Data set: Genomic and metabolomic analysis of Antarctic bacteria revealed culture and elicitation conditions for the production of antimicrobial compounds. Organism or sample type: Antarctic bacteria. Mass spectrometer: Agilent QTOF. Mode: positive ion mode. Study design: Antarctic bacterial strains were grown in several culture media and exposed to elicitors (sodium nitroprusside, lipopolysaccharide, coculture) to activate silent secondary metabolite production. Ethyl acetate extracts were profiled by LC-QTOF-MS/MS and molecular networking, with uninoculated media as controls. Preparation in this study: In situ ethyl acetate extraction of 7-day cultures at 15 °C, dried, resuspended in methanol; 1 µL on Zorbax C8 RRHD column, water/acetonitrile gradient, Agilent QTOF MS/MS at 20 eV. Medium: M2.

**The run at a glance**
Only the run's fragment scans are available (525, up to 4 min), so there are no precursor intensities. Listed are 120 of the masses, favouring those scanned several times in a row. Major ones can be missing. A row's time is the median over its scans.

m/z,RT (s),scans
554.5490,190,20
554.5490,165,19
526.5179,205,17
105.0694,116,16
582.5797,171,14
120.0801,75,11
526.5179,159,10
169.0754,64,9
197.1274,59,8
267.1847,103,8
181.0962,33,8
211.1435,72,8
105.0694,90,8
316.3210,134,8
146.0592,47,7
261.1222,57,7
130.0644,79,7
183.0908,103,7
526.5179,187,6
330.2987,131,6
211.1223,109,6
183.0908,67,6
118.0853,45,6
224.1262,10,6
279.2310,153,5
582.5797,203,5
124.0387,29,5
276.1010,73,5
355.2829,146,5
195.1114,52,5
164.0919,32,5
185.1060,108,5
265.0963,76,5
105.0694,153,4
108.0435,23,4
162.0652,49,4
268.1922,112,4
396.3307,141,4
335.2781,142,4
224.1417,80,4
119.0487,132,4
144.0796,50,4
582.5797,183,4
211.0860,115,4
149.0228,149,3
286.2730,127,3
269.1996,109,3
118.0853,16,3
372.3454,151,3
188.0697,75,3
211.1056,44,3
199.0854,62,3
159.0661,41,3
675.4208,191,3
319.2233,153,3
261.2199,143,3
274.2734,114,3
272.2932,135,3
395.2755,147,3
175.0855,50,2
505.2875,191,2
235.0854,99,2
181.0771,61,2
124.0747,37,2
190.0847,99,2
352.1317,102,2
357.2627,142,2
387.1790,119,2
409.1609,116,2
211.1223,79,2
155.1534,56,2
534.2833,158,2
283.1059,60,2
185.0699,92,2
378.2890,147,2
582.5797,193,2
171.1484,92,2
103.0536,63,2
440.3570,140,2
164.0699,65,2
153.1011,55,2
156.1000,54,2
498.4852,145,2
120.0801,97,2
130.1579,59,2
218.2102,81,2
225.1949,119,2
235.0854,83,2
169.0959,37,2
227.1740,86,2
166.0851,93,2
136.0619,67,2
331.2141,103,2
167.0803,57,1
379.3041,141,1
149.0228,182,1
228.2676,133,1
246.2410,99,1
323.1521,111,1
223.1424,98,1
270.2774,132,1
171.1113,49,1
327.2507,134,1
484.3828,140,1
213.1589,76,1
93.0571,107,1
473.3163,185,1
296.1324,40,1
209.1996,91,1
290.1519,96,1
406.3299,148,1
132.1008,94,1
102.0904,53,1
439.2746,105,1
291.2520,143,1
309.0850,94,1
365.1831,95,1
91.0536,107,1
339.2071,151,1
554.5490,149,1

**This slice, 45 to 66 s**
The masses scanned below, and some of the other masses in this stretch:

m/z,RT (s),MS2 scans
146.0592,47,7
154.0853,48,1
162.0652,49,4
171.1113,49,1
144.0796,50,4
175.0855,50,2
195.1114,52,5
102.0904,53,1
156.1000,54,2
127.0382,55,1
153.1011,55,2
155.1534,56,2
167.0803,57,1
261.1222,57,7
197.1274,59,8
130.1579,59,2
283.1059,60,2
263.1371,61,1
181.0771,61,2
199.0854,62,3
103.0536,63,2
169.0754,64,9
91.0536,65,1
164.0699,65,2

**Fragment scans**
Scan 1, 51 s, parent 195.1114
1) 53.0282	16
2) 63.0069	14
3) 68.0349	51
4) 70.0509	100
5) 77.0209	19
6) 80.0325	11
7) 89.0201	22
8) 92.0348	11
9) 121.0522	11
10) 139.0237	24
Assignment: Tentative composition C10H15N2O2+. A better scan would help confirm this. Some main peaks are unassigned, so the spectrum may be mixed.

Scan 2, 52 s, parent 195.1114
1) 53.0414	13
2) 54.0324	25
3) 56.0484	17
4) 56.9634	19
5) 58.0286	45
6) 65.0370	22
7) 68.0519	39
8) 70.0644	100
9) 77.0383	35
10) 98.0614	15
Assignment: [M+H]+ of C10H14N2O2; a weak lead is O=C1C2CCCN2C(=O)C2CCCN12 or something close to it. A better scan would help confirm this. (p = 0.56)

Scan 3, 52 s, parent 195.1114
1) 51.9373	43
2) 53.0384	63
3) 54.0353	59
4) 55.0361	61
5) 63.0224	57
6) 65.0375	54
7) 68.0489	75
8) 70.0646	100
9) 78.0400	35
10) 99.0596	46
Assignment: Tentative composition C10H15N2O2+. (p = 0.64).
Candidates for C10H14N2O2 [M+H]+, with the chance of each:
- C=CCN=C1C(=O)C(NCC=C)C1O (0.06)
- CNC(C)=CC1=NCC=CCOC1=O (0.05)
- O=C1C2CCCN2C(=O)C2CCCN12 (0.05)
- something else (0.84)

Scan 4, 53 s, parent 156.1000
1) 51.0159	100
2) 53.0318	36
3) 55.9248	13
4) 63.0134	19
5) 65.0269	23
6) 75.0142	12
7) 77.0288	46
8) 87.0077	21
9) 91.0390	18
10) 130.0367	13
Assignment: Tentative composition C8H14NO2+. A better scan would help confirm this. Some main peaks are unassigned, so the spectrum may be mixed.

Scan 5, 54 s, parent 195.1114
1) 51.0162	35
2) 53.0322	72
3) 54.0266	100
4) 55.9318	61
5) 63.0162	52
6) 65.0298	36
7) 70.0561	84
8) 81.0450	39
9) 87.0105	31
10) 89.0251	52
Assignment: Tentative composition C10H15N2O2+. A better scan would help confirm this. Some main peaks are unassigned, so the spectrum may be mixed.

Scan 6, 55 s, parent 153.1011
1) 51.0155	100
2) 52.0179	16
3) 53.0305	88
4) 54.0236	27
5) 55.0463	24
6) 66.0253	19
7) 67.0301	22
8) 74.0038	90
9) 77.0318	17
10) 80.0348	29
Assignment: Tentative composition C8H13N2O+. Another ion of the same compound would help confirm this. Some main peaks are unassigned, so the spectrum may be mixed.

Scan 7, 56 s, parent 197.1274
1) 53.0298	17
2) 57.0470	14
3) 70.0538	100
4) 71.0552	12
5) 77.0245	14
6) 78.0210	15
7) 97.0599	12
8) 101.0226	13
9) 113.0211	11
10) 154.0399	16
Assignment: Tentative composition C10H17N2O2+. A better scan would help confirm this. Some main peaks are unassigned, so the spectrum may be mixed.

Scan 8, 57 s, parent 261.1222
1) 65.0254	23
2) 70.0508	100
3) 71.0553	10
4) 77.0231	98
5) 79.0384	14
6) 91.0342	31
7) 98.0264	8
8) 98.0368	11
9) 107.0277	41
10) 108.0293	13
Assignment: Likely cyclo(tyrosyl-prolyl), O=C1NC(Cc2ccc(O)cc2)C(=O)N2CCCC12 or a close isomer (C14H16N2O3, [M+H]+). (p = 0.86) Likely class: Carboxylic acids and derivatives. A better scan would help confirm this.

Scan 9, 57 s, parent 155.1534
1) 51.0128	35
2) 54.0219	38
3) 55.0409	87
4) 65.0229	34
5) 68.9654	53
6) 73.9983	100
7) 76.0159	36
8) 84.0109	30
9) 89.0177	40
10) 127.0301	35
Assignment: Tentative composition C9H19N2+. A better scan would help confirm this. Some main peaks are unassigned, so the spectrum may be mixed.

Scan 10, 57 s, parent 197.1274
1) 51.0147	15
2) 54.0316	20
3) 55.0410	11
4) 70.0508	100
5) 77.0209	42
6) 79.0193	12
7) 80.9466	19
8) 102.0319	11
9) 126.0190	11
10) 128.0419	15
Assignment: Tentative composition C10H17N2O2+. A better scan would help confirm this.

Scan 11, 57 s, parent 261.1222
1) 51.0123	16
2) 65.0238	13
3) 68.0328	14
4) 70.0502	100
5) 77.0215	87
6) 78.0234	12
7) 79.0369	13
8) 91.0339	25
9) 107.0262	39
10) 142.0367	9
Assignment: Ion formula C14H17N2O3+; adduct and structure open. A better scan would help confirm this.

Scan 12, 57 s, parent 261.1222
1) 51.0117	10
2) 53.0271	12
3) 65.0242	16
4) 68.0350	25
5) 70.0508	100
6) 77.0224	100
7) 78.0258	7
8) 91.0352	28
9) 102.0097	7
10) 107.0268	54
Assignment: [M+H]+ of C14H16N2O3; a weak lead is cyclo(tyrosyl-prolyl), O=C1NC(Cc2ccc(O)cc2)C(=O)N2CCCC12 or something close to it. (p = 0.67) Likely class: Carboxylic acids and derivatives. A better scan would help confirm this.

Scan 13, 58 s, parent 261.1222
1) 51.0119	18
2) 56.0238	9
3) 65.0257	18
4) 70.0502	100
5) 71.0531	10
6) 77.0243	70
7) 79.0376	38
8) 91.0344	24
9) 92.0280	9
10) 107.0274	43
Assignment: Tentative composition C14H17N2O3+. A better scan would help confirm this.

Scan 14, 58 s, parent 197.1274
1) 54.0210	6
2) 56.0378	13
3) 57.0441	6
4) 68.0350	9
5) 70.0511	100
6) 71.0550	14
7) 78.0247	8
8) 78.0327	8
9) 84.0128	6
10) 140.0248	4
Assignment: Tentative composition C10H17N2O2+. (p = 0.85). Likely class: Carboxylic acids and derivatives. A better scan would help confirm this.
Candidates for C10H16N2O2 [M+H]+, with the chance of each:
- 2-(pyrrolidine-1-carbonyl)pyrrolidine-1-carbaldehyde, O=CN1CCCC1C(=O)N1CCCC1 (0.13)
- something else (0.87)

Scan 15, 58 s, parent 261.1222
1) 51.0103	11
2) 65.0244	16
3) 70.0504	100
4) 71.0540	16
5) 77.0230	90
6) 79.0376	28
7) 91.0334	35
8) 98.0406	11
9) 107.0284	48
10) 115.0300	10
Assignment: Tentative composition C14H17N2O3+. A better scan would help confirm this.

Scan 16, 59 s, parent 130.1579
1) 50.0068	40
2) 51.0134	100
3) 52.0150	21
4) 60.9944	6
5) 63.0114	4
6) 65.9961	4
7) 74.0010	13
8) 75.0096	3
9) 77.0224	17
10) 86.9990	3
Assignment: Tentative composition C8H20N+. Some main peaks are unassigned, so the spectrum may be mixed.

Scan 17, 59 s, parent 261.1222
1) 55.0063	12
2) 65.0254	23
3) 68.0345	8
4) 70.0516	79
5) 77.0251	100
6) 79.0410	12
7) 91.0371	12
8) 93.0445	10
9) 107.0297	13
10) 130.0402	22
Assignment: Likely formula C14H16N2O3 ([M+H]+, ion C14H17N2O3+). A better scan would help confirm this. (p = 0.77)

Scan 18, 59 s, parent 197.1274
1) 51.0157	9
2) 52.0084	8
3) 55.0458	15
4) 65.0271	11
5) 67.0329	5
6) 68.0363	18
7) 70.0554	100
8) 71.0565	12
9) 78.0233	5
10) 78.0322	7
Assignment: Tentative composition C10H17N2O2+. A better scan would help confirm this. Some main peaks are unassigned, so the spectrum may be mixed.

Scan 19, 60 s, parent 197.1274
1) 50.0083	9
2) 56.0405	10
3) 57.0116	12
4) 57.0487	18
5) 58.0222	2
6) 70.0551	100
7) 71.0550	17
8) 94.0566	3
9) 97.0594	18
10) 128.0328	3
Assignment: Tentative composition C10H17N2O2+. A better scan would help confirm this. Some main peaks are unassigned, so the spectrum may be mixed.

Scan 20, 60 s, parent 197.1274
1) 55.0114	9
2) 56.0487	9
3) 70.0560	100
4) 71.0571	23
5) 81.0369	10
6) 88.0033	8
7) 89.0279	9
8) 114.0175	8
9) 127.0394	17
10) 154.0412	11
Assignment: Ion formula C10H17N2O2+; adduct and structure open. A better scan would help confirm this. Some main peaks are unassigned, so the spectrum may be mixed.

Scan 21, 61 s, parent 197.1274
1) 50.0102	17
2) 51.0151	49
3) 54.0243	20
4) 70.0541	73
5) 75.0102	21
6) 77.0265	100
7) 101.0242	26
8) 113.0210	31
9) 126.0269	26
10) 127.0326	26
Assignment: Tentative composition C10H17N2O2+. A better scan would help confirm this. Some main peaks are unassigned, so the spectrum may be mixed.

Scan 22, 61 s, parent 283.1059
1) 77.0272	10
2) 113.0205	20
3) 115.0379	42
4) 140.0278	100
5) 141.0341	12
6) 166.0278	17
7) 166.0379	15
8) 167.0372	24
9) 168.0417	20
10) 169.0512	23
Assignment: Elutes with scan 8, and together they fit one molecule, C14H16N2O3, as [M+H]+ there and [M+Na]+ here. From this scan alone: Ion formula C16H15N2O3+; adduct and structure open. A better scan would help confirm this.

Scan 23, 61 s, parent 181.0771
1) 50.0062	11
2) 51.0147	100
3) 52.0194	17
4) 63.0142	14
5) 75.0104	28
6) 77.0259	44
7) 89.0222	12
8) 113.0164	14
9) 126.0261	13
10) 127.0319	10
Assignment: Tentative composition C12H9N2+. A better scan would help confirm this. Some main peaks are unassigned, so the spectrum may be mixed.

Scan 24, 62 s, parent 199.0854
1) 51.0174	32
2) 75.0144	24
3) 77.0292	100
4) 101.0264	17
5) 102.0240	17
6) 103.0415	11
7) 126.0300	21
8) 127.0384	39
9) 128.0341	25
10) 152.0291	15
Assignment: Ion formula C12H11N2O+; adduct and structure open. A better scan would help confirm this. Some main peaks are unassigned, so the spectrum may be mixed.

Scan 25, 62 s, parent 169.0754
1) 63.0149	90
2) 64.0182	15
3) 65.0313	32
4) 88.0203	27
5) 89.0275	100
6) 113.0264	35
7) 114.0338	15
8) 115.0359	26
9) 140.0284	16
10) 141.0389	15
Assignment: Ion formula C11H9N2+; adduct and structure open. A better scan would help confirm this. Some main peaks are unassigned, so the spectrum may be mixed.

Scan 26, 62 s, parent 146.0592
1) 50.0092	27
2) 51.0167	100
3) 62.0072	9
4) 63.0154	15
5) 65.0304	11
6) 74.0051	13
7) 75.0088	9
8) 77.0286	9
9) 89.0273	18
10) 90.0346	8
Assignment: Ion formula C9H8NO+; adduct and structure open. Some main peaks are unassigned, so the spectrum may be mixed.

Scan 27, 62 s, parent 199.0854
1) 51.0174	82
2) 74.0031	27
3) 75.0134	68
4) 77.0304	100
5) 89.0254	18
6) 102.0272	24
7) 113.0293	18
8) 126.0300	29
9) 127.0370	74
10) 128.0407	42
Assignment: Ion formula C12H11N2O+; adduct and structure open. A better scan would help confirm this. Some main peaks are unassigned, so the spectrum may be mixed.

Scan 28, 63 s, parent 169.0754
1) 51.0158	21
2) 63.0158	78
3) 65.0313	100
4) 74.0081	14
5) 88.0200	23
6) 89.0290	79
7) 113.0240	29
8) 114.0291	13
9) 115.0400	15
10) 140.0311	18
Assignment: Ion formula C11H9N2+; adduct and structure open. A better scan would help confirm this. Some main peaks are unassigned, so the spectrum may be mixed.

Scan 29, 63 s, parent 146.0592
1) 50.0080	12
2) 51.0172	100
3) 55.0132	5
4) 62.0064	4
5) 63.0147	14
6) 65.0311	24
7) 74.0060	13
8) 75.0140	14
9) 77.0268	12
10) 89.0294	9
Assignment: Ion formula C9H8NO+; adduct and structure open. Some main peaks are unassigned, so the spectrum may be mixed.

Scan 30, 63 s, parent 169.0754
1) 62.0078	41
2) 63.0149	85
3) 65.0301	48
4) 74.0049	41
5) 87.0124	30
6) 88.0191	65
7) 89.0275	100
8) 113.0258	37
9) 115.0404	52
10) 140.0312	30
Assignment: Ion formula C11H9N2+; adduct and structure open. A better scan would help confirm this. Some main peaks are unassigned, so the spectrum may be mixed.

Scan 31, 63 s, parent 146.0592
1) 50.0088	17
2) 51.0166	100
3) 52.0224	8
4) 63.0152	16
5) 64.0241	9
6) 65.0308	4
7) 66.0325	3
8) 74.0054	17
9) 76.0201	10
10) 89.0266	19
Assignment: Ion formula C9H8NO+; adduct and structure open. Some main peaks are unassigned, so the spectrum may be mixed.

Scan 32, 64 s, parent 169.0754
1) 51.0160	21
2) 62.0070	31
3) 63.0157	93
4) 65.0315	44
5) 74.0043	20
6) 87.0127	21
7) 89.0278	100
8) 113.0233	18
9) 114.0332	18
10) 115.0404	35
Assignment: Ion formula C11H9N2+; adduct and structure open. A better scan would help confirm this. Some main peaks are unassigned, so the spectrum may be mixed.

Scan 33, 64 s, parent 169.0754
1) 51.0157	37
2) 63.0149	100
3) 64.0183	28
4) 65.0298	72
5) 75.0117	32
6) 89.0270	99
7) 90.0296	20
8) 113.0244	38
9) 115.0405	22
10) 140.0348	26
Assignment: Ion formula C11H9N2+; adduct and structure open. A better scan would help confirm this. Some main peaks are unassigned, so the spectrum may be mixed.

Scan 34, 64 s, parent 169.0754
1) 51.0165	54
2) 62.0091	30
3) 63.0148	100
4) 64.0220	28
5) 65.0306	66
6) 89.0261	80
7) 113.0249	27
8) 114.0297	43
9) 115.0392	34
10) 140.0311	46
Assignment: Ion formula C11H9N2+; adduct and structure open. A better scan would help confirm this. Some main peaks are unassigned, so the spectrum may be mixed.

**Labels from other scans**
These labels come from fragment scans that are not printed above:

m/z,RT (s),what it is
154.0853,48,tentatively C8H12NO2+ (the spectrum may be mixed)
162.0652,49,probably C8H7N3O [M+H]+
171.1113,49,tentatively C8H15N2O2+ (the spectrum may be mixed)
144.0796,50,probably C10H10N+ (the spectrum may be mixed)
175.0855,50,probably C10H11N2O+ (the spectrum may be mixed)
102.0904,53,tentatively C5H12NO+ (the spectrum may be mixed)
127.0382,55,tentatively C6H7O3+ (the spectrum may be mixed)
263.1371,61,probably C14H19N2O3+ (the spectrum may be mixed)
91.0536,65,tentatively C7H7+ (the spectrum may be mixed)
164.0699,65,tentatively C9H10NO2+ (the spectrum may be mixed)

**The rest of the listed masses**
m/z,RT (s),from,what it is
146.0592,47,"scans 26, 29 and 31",probably C9H8NO+ (the spectrum may be mixed)
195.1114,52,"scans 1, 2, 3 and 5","tentatively O=C1C2CCCN2C(=O)C2CCCN12 or an isomer, C10H14N2O2 [M+H]+"
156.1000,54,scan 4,tentatively C8H14NO2+ (the spectrum may be mixed)
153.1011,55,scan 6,tentatively C8H13N2O+ (the spectrum may be mixed)
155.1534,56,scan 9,tentatively C9H19N2+ (the spectrum may be mixed)
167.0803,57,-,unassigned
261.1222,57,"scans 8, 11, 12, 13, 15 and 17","likely cyclo(tyrosyl-prolyl) or an isomer, C14H16N2O3 [M+H]+"
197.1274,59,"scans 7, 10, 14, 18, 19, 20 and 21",tentatively C10H17N2O2+ (the spectrum may be mixed)
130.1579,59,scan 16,tentatively C8H20N+ (the spectrum may be mixed)
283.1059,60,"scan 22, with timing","probably C16H15N2O3+, though it may just be [M+Na]+ of the molecule that gives 261.1222 (likely cyclo(tyrosyl-prolyl) or an isomer)"
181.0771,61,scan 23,tentatively C12H9N2+ (the spectrum may be mixed)
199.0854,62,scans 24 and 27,probably C12H11N2O+ (the spectrum may be mixed)
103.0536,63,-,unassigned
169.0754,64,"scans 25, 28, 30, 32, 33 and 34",probably C11H9N2+ (the spectrum may be mixed)